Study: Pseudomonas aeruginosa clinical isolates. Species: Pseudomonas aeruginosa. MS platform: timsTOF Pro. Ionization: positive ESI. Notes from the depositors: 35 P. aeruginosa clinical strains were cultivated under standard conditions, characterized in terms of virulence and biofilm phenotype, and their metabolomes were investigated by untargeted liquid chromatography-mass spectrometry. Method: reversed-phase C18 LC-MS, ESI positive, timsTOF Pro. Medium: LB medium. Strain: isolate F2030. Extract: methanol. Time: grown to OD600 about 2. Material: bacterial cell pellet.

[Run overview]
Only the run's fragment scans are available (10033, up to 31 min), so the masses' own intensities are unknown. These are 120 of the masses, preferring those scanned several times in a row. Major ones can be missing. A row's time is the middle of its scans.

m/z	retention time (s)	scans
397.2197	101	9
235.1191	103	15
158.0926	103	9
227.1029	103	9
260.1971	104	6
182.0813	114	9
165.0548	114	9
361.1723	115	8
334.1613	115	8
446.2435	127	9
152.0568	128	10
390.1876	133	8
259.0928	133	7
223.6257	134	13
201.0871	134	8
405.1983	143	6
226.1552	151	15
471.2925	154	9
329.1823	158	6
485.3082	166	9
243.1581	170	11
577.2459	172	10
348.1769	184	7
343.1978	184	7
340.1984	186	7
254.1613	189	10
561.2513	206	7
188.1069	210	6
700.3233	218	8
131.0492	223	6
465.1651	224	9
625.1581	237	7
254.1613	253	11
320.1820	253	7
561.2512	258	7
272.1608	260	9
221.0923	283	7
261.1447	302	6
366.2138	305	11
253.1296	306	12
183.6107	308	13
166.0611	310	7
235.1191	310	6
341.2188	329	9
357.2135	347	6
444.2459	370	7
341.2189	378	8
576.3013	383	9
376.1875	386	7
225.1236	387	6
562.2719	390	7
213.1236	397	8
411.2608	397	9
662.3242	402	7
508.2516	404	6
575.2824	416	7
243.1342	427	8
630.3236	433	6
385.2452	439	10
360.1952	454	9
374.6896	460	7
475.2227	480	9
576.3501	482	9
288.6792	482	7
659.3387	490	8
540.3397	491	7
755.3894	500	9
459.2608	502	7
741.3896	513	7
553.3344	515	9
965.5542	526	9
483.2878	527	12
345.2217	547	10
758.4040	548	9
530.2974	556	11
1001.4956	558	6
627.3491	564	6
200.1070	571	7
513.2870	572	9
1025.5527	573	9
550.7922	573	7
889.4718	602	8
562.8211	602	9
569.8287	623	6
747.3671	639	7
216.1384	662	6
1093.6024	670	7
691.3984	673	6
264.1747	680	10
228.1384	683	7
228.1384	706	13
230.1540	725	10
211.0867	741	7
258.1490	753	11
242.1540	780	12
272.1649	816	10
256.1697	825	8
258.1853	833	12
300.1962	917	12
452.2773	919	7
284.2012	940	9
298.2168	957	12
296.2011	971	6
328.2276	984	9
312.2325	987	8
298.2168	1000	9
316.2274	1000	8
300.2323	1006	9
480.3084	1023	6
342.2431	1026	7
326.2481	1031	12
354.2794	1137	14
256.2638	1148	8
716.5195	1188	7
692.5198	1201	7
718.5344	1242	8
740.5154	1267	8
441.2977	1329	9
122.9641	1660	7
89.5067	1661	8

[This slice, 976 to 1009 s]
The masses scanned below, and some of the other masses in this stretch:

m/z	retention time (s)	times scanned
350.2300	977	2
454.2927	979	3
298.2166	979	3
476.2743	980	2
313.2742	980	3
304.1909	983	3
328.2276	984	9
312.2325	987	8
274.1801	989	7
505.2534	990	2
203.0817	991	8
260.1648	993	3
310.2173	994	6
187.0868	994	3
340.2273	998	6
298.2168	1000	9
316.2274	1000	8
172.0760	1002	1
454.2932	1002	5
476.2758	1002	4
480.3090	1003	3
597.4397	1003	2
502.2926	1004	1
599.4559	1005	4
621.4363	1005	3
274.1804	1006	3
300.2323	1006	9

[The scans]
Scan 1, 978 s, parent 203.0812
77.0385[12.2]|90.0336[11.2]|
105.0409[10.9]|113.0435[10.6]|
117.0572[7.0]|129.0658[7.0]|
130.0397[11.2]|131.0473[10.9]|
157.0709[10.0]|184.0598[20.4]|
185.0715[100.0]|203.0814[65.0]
Precursor loses H2O to 185.0715. Assigned ions: 185.0715 C11H9N2O+, 77.0385 C6H5+. [M+H]+ of C11H10N2O2; a weak lead is Vasicinone, O=c1c2ccccc2nc2n1CCC2O or something close to it. (p = 0.69).
Candidates for C11H10N2O2 [M+H]+, with the chance of each:
- Vasicinone, O=c1c2ccccc2nc2n1CCC2O, p=0.37
- other, p=0.63

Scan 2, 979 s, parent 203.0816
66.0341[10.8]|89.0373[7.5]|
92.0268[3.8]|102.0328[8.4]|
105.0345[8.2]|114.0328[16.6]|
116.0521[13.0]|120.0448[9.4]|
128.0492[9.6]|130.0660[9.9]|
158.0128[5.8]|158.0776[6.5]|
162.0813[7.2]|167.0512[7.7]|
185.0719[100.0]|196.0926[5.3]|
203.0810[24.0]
Assigned product ions: 185.0719 C11H9N2O+, 130.0660 C9H8N+, 128.0492 C9H6N+, 120.0448 C7H6NO+, 105.0345 C7H5O+, 66.0341 C4H4N+. C11H11N2O2+; most likely C11H10N2O2 as [M+H]+. No structure assigned. (p = 0.92).
Candidates for C11H10N2O2 [M+H]+, with the chance of each:
- Vasicinone, O=c1c2ccccc2nc2n1CCC2O, p=0.43
- other, p=0.57

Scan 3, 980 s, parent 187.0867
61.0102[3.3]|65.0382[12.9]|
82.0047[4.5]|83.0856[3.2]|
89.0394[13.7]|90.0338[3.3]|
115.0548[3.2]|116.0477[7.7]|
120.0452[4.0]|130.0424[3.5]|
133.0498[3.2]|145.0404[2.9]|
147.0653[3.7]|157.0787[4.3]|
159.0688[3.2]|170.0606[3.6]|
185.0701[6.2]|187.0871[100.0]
Assigned ions: 170.0606 C11H8NO+, 120.0452 C7H6NO+, 115.0548 C9H7+, 90.0338 C6H4N+, 89.0394 C7H5+, 65.0382 C5H5+. C11H11N2O+; most likely C11H10N2O as [M+H]+. No structure assigned. (p = 0.96).
Candidates for C11H10N2O [M+H]+, with the chance of each:
- Deoxyvasicinone, O=c1c2ccccc2nc2n1CCC2, p=0.25
- 1,3-dihydrofuro[3,4-b]quinolin-9-amine, Nc1c2c(nc3ccccc13)COC2, p=0.07
- other, p=0.68

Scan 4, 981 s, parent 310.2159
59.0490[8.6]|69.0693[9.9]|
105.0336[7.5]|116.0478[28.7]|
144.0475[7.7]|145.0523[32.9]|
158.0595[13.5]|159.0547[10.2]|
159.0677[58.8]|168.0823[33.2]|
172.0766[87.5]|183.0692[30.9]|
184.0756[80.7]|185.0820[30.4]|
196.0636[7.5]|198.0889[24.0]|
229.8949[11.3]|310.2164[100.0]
Small ions: 69.0693 C5H9+, 59.0490 C3H7O+.

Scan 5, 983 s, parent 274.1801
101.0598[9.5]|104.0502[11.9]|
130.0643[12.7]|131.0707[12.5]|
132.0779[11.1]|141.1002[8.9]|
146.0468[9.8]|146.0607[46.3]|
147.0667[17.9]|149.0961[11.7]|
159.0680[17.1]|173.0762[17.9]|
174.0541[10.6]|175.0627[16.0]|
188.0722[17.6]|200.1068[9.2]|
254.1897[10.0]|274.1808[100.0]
Fragment formulas: 146.0607 C9H8NO+, 130.0643 C9H8N+. C17H24NO2+; most likely C17H23NO2 as [M+H]+. No structure assigned.

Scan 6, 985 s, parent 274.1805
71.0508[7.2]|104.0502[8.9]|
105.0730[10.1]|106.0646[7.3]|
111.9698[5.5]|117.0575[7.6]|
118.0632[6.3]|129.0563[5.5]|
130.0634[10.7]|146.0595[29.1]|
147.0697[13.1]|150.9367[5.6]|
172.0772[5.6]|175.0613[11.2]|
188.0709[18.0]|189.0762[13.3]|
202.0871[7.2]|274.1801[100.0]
Peaks explained: 188.0709 C11H10NO2+, 146.0595 C9H8NO+, 106.0646 C7H8N+, 104.0502 C7H6N+. C17H24NO2+; most likely C17H23NO2 as [M+H]+. No structure assigned.

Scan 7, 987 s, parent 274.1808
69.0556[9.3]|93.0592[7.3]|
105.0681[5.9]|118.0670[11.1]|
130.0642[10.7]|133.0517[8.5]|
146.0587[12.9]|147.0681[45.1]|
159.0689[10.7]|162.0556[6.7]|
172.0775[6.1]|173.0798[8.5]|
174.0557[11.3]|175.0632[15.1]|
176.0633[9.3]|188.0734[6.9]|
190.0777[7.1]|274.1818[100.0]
Assigned product ions: 174.0557 C10H8NO2+, 162.0556 C9H8NO2+. C17H24NO2+; most likely C17H23NO2 as [M+H]+. No structure assigned.

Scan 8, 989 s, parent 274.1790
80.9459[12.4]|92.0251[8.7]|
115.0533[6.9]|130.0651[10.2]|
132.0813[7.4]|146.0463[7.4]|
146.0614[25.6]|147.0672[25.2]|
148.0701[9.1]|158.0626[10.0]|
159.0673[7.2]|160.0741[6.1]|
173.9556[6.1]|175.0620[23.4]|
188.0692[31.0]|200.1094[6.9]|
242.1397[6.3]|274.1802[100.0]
The ion is C17H24NO2+. A better scan would help confirm this.

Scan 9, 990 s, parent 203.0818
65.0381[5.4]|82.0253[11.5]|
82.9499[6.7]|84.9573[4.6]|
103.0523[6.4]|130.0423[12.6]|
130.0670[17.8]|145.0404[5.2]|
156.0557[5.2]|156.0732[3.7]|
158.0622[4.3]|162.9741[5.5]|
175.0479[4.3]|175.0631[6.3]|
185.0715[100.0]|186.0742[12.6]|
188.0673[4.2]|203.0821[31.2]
Precursor loses H2O to 185.0715. Likely Vasicinone, O=c1c2ccccc2nc2n1CCC2O (C11H10N2O2, [M+H]+). (p = 0.82). Class: Diazanaphthalenes. A better scan would help confirm this.
Candidates for C11H10N2O2 [M+H]+, with the chance of each:
- Vasicinone, O=c1c2ccccc2nc2n1CCC2O, p=0.82
- other, p=0.18

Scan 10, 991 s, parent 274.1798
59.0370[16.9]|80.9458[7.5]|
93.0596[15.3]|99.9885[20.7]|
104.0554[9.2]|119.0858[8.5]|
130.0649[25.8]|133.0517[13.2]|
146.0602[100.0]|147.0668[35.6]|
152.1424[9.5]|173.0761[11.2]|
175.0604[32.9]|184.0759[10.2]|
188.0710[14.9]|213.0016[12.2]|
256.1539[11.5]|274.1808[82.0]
Assigned product ions: 188.0710 C11H10NO2+, 146.0602 C9H8NO+, 130.0649 C9H8N+, 119.0858 C9H11+. C17H24NO2+; most likely C17H23NO2 as [M+H]+. No structure assigned. (p = 0.94).
Candidates for C17H23NO2 [M+H]+, with the chance of each:
- 3-hydroxy-2-octyl-1H-quinolin-4-one, CCCCCCCCc1nc2ccccc2c(O)c1O (in silico), p=0.10
- 4-hydroxy-3-octyl-1H-quinolin-2-one, CCCCCCCCc1c(O)c2ccccc2[nH]c1=O, p=0.04
- 2-n-octyl-4-hydroxyquinoline N-oxide, CCCCCCCCc1cc(O)c2ccccc2[n+]1[O-], p=0.03
- other, p=0.83

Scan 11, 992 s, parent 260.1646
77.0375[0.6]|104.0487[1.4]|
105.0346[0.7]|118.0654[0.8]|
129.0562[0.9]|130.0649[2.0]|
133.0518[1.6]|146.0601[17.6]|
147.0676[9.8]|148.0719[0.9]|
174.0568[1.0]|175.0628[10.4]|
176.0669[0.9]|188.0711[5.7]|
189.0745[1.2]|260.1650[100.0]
Assigned product ions: 188.0711 C11H10NO2+, 146.0601 C9H8NO+. [M+H]+, C16H21NO2, CCCCCCCc1[nH]c2ccccc2c(=O)c1O, 2-heptyl-3-hydroxy-4(1H)-Quinolone [level 2]

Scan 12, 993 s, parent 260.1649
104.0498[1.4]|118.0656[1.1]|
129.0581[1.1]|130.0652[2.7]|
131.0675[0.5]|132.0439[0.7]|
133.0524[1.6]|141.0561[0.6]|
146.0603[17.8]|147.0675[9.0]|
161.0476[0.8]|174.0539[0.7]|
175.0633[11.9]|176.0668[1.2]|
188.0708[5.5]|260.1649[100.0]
Assigned ions: 188.0708 C11H10NO2+, 146.0603 C9H8NO+, 130.0652 C9H8N+, 118.0656 C8H8N+, 104.0498 C7H6N+. [M+H]+ of 2-heptyl-3-hydroxy-4(1H)-Quinolone (C16H21NO2); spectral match. CCCCCCCc1[nH]c2ccccc2c(=O)c1O

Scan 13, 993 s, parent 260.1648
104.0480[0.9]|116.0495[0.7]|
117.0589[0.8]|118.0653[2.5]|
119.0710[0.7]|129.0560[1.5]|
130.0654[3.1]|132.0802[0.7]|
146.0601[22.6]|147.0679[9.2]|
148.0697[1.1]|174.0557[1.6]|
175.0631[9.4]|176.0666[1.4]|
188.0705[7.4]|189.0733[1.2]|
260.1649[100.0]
Peaks explained: 188.0705 C11H10NO2+, 146.0601 C9H8NO+, 130.0654 C9H8N+, 118.0653 C8H8N+. Level 3: C16H21NO2 | [M+H]+ | 2-heptyl-3-hydroxy-4(1H)-Quinolone or isomer | CCCCCCCc1[nH]c2ccccc2c(=O)c1O

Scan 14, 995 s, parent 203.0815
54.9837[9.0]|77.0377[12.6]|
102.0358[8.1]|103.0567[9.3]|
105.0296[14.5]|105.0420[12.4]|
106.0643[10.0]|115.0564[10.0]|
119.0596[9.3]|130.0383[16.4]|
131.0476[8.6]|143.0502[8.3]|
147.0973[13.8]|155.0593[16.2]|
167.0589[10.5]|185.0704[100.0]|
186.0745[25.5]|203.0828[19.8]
Fragment formulas: 185.0704 C11H9N2O+, 143.0502 C10H7O+, 119.0596 C7H7N2+, 106.0643 C7H8N+, 77.0377 C6H5+. Vasicinone, O=c1c2ccccc2nc2n1CCC2O; C11H10N2O2, [M+H]+. No standard was run. (p = 0.95).
Candidates for C11H10N2O2 [M+H]+, with the chance of each:
- Vasicinone, O=c1c2ccccc2nc2n1CCC2O, p=0.95
- other, p=0.05

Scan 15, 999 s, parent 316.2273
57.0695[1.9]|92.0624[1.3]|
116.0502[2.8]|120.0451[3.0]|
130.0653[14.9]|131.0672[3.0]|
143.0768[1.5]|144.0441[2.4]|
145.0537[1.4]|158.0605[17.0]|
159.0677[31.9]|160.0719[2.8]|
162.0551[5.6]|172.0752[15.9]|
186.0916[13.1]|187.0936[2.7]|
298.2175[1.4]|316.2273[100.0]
Fragments: 186.0916 C12H12NO+, 172.0752 C11H10NO+, 158.0605 C10H8NO+, 130.0653 C9H8N+. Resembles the [M+H]+ spectrum of 2-Nonylquinolin-4(1h)-One (CCCCCCCCCc1cc(=O)c2ccccc2[nH]1, m/z 272.2009); the precursor differs by +C2H4O. Likely C20H29NO2, observed as [M+H]+. The link is tentative.

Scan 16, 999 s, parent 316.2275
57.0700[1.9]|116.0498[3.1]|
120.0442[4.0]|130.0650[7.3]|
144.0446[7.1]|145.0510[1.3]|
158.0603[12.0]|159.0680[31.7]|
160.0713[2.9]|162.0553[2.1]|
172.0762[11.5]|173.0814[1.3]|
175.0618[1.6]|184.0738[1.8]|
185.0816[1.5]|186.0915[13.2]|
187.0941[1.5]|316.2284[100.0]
Peaks explained: 186.0915 C12H12NO+, 172.0762 C11H10NO+, 158.0603 C10H8NO+, 144.0446 C9H6NO+, 130.0650 C9H8N+, 120.0442 C7H6NO+. C20H30NO2+; most likely C20H29NO2 as [M+H]+. No structure assigned. (p = 0.99). Class: Quinolines and derivatives.
Candidates for C20H29NO2 [M+H]+, with the chance of each:
- 1-hydroxy-2-undecylquinolin-4-one, CCCCCCCCCCCc1cc(=O)c2ccccc2n1O, p=0.46
- other, p=0.54

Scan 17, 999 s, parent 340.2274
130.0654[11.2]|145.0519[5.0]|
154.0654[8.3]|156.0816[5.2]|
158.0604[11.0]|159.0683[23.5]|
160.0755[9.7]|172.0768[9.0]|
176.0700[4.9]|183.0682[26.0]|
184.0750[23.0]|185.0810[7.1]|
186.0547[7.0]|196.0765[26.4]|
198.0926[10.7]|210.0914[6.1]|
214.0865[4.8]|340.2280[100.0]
Assigned ions: 196.0765 C13H10NO+, 184.0750 C12H10NO+, 158.0604 C10H8NO+, 130.0654 C9H8N+. C22H30NO2+ fits the precursor's mass; [M+H]+ of C22H29NO2. Structure not assigned.

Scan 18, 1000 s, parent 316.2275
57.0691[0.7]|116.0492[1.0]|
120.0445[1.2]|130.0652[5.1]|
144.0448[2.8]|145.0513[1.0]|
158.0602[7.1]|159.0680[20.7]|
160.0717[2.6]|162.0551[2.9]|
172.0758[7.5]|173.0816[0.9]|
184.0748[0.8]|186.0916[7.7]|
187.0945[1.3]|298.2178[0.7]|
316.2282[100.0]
Assigned ions: 186.0916 C12H12NO+, 172.0758 C11H10NO+, 158.0602 C10H8NO+. C20H30NO2+; most likely C20H29NO2 as [M+H]+. No structure assigned. (p = 0.97). Class: Quinolines and derivatives.
Candidates for C20H29NO2 [M+H]+, with the chance of each:
- CCCCCCCCCCCc1cc(O)c2ccccc2[n+]1[O-] (in silico), p=0.13
- other, p=0.87

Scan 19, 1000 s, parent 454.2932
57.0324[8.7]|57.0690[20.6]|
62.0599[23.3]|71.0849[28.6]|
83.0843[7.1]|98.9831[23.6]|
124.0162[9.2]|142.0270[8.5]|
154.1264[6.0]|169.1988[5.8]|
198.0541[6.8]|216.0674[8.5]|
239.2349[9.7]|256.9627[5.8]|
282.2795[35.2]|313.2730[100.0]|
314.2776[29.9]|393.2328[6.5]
Peaks explained: 313.2730 C19H37O3+, 282.2795 C18H36NO+, 71.0849 C5H11+. Fragments are those of a lysophosphatidylethanolamine. Mass fits LPE 16:0, C21H44NO7P, as [M+H]+. The spectrum gives chain length, not branching or attachment site.

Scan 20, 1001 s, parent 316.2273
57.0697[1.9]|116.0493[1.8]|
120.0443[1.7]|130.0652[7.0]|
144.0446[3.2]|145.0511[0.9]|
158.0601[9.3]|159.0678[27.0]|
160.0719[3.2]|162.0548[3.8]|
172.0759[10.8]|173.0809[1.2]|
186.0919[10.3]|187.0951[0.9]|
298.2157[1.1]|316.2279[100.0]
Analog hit: 2-Nonylquinolin-4(1h)-One | CCCCCCCCCc1cc(=O)c2ccccc2[nH]1 | [M+H]+ | delta +44.0262 | +C2H4O. That gives C20H29NO2 ([M+H]+). Treat the relationship as a lead only.

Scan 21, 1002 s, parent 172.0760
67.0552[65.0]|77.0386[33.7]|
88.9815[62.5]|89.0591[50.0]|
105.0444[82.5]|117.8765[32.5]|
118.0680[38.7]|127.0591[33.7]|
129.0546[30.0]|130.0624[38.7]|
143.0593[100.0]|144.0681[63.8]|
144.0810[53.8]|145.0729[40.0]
Precursor loses CO to 144.0810. Assigned product ions: 144.0810 C10H10N+, 77.0386 C6H5+, 67.0552 C5H7+. Ion formula probably C11H10NO+. Possibly formed in the source. Much of the strong signal is not assigned to this ion.

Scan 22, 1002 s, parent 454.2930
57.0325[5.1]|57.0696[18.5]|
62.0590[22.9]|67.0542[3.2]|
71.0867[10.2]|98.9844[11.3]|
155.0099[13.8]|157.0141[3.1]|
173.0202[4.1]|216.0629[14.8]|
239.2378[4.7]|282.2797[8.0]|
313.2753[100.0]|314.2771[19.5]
Peaks explained: 216.0629 C5H15NO6P+, 155.0099 C3H8O5P+, 98.9844 H4O4P+, 57.0696 C4H9+. Lipid: LPE 16:0 (C21H44NO7P, [M+H]+). The spectrum gives chain length, not branching or attachment site.

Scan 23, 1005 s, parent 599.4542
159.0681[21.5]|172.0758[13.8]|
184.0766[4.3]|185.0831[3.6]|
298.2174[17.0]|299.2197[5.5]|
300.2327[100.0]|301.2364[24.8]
Peaks explained: 300.2327 C20H30NO+, 298.2174 C20H28NO+, 184.0766 C12H10NO+, 172.0758 C11H10NO+. The ion is C40H59N2O2+. (p = 0.95) Class: Quinolines and derivatives.

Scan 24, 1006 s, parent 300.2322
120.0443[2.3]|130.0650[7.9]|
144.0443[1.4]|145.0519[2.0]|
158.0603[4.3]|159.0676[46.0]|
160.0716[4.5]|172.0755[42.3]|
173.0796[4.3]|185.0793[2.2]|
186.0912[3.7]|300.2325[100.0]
Peaks explained: 186.0912 C12H12NO+, 172.0755 C11H10NO+, 158.0603 C10H8NO+, 130.0650 C9H8N+. The ion is C20H30NO+. (p = 1.00)

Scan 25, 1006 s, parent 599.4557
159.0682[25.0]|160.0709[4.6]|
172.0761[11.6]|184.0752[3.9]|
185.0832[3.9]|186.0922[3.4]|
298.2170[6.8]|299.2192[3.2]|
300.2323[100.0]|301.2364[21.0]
The ion is C40H59N2O2+. (p = 0.95) Class: Quinolines and derivatives.

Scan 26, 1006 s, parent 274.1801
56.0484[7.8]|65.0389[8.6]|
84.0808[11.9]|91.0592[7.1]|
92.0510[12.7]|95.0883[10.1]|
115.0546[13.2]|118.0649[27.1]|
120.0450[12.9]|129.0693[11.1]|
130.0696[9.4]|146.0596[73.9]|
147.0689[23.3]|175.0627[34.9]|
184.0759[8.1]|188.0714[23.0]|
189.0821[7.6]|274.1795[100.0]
Peaks explained: 188.0714 C11H10NO2+, 146.0596 C9H8NO+, 118.0649 C8H8N+, 115.0546 C9H7+. C17H24NO2+; most likely C17H23NO2 as [M+H]+. No structure assigned. (p = 0.93).
Candidates for C17H23NO2 [M+H]+, with the chance of each:
- 3-hydroxy-2-octyl-1H-quinolin-4-one, CCCCCCCCc1nc2ccccc2c(O)c1O (in silico), p=0.07
- 4-hydroxy-3-octyl-1H-quinolin-2-one, CCCCCCCCc1c(O)c2ccccc2[nH]c1=O, p=0.04
- other, p=0.89

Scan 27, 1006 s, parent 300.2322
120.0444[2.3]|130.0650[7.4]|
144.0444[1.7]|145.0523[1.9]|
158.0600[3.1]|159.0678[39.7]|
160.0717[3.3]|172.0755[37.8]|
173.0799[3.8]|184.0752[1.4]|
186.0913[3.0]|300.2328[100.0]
Peaks explained: 186.0913 C12H12NO+, 172.0755 C11H10NO+, 158.0600 C10H8NO+, 144.0444 C9H6NO+, 130.0650 C9H8N+, 120.0444 C7H6NO+. The ion is C20H30NO+. (p = 1.00) Class: Quinolines and derivatives.

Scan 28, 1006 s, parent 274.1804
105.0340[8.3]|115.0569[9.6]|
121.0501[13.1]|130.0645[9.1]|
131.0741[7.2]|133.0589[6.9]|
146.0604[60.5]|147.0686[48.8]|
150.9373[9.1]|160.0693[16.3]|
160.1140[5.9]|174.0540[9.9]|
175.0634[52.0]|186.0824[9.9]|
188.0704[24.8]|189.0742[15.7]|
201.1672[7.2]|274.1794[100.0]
Fragments: 188.0704 C11H10NO2+, 146.0604 C9H8NO+, 130.0645 C9H8N+, 105.0340 C7H5O+. C17H24NO2+; most likely C17H23NO2 as [M+H]+. No structure assigned. (p = 0.96).
Candidates for C17H23NO2 [M+H]+, with the chance of each:
- 4-hydroxy-3-octyl-1H-quinolin-2-one, CCCCCCCCc1c(O)c2ccccc2[nH]c1=O, p=0.09
- 3-hydroxy-2-octyl-1H-quinolin-4-one, CCCCCCCCc1nc2ccccc2c(O)c1O (in silico), p=0.07
- other, p=0.84

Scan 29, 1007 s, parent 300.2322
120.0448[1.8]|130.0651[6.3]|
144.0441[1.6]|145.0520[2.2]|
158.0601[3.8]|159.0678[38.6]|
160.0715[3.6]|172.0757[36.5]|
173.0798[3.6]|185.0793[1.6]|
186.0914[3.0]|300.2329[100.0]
Fragments: 186.0914 C12H12NO+, 172.0757 C11H10NO+, 158.0601 C10H8NO+, 144.0441 C9H6NO+, 130.0651 C9H8N+, 120.0448 C7H6NO+. The ion is C20H30NO+. (p = 1.00) Class: Quinolines and derivatives.

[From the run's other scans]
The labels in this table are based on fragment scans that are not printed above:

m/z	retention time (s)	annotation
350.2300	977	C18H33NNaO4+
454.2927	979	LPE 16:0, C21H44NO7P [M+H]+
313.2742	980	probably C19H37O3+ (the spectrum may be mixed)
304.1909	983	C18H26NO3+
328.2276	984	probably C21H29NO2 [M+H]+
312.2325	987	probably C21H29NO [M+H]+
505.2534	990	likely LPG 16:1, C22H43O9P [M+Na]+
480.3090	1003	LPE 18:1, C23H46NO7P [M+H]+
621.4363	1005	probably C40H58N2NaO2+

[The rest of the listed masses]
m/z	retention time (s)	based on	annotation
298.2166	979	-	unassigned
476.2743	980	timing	probably [M+Na]+ of the molecule that gives 454.2927 (LPE 16:0)
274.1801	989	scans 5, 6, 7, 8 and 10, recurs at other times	probably C17H23NO2 [M+H]+ (perhaps background, or a peak's tail)
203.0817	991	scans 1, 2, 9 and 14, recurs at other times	likely Vasicinone, C11H10N2O2 [M+H]+ (perhaps background, or a peak's tail)
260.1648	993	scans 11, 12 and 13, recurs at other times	putatively 2-heptyl-3-hydroxy-4(1H)-Quinolone, C16H21NO2 [M+H]+ (perhaps background, or a peak's tail)
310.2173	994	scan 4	unassigned
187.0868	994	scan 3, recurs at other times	probably C11H10N2O [M+H]+ (perhaps background, or a peak's tail)
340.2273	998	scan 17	probably C22H29NO2 [M+H]+
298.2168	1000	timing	probably [M+H-H2O]+ of the molecule that gives 316.2274 (C20H29NO2)
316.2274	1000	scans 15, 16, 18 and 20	probably C20H29NO2 [M+H]+
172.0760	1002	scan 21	tentatively C11H10NO+ (the spectrum may be mixed)
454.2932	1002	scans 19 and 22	LPE 16:0, C21H44NO7P [M+H]+
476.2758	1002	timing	probably [M+Na]+ of the molecule that gives 454.2932 (LPE 16:0)
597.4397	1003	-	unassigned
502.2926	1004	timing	probably [M+Na]+ of the molecule that gives 480.3090 (LPE 18:1)
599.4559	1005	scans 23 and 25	C40H59N2O2+
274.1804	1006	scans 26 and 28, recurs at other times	probably C17H23NO2 [M+H]+ (perhaps background, or a peak's tail)
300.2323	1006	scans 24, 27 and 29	C20H30NO+

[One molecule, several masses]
- At 979 s, 2 masses probably come from one molecule, LPE 16:0 (C21H44NO7P): 454.2927 [M+H]+ and 476.2743 [M+Na]+.
- At 1000 s, 2 masses probably come from one molecule, C20H29NO2: 316.2274 [M+H]+ and 298.2168 [M+H-H2O]+.
- At 1002 s, 2 masses probably come from one molecule, LPE 16:0 (C21H44NO7P): 454.2932 [M+H]+ and 476.2758 [M+Na]+.
- At 1003 s, 2 masses probably come from one molecule, LPE 18:1 (C23H46NO7P): 480.3090 [M+H]+ and 502.2926 [M+Na]+.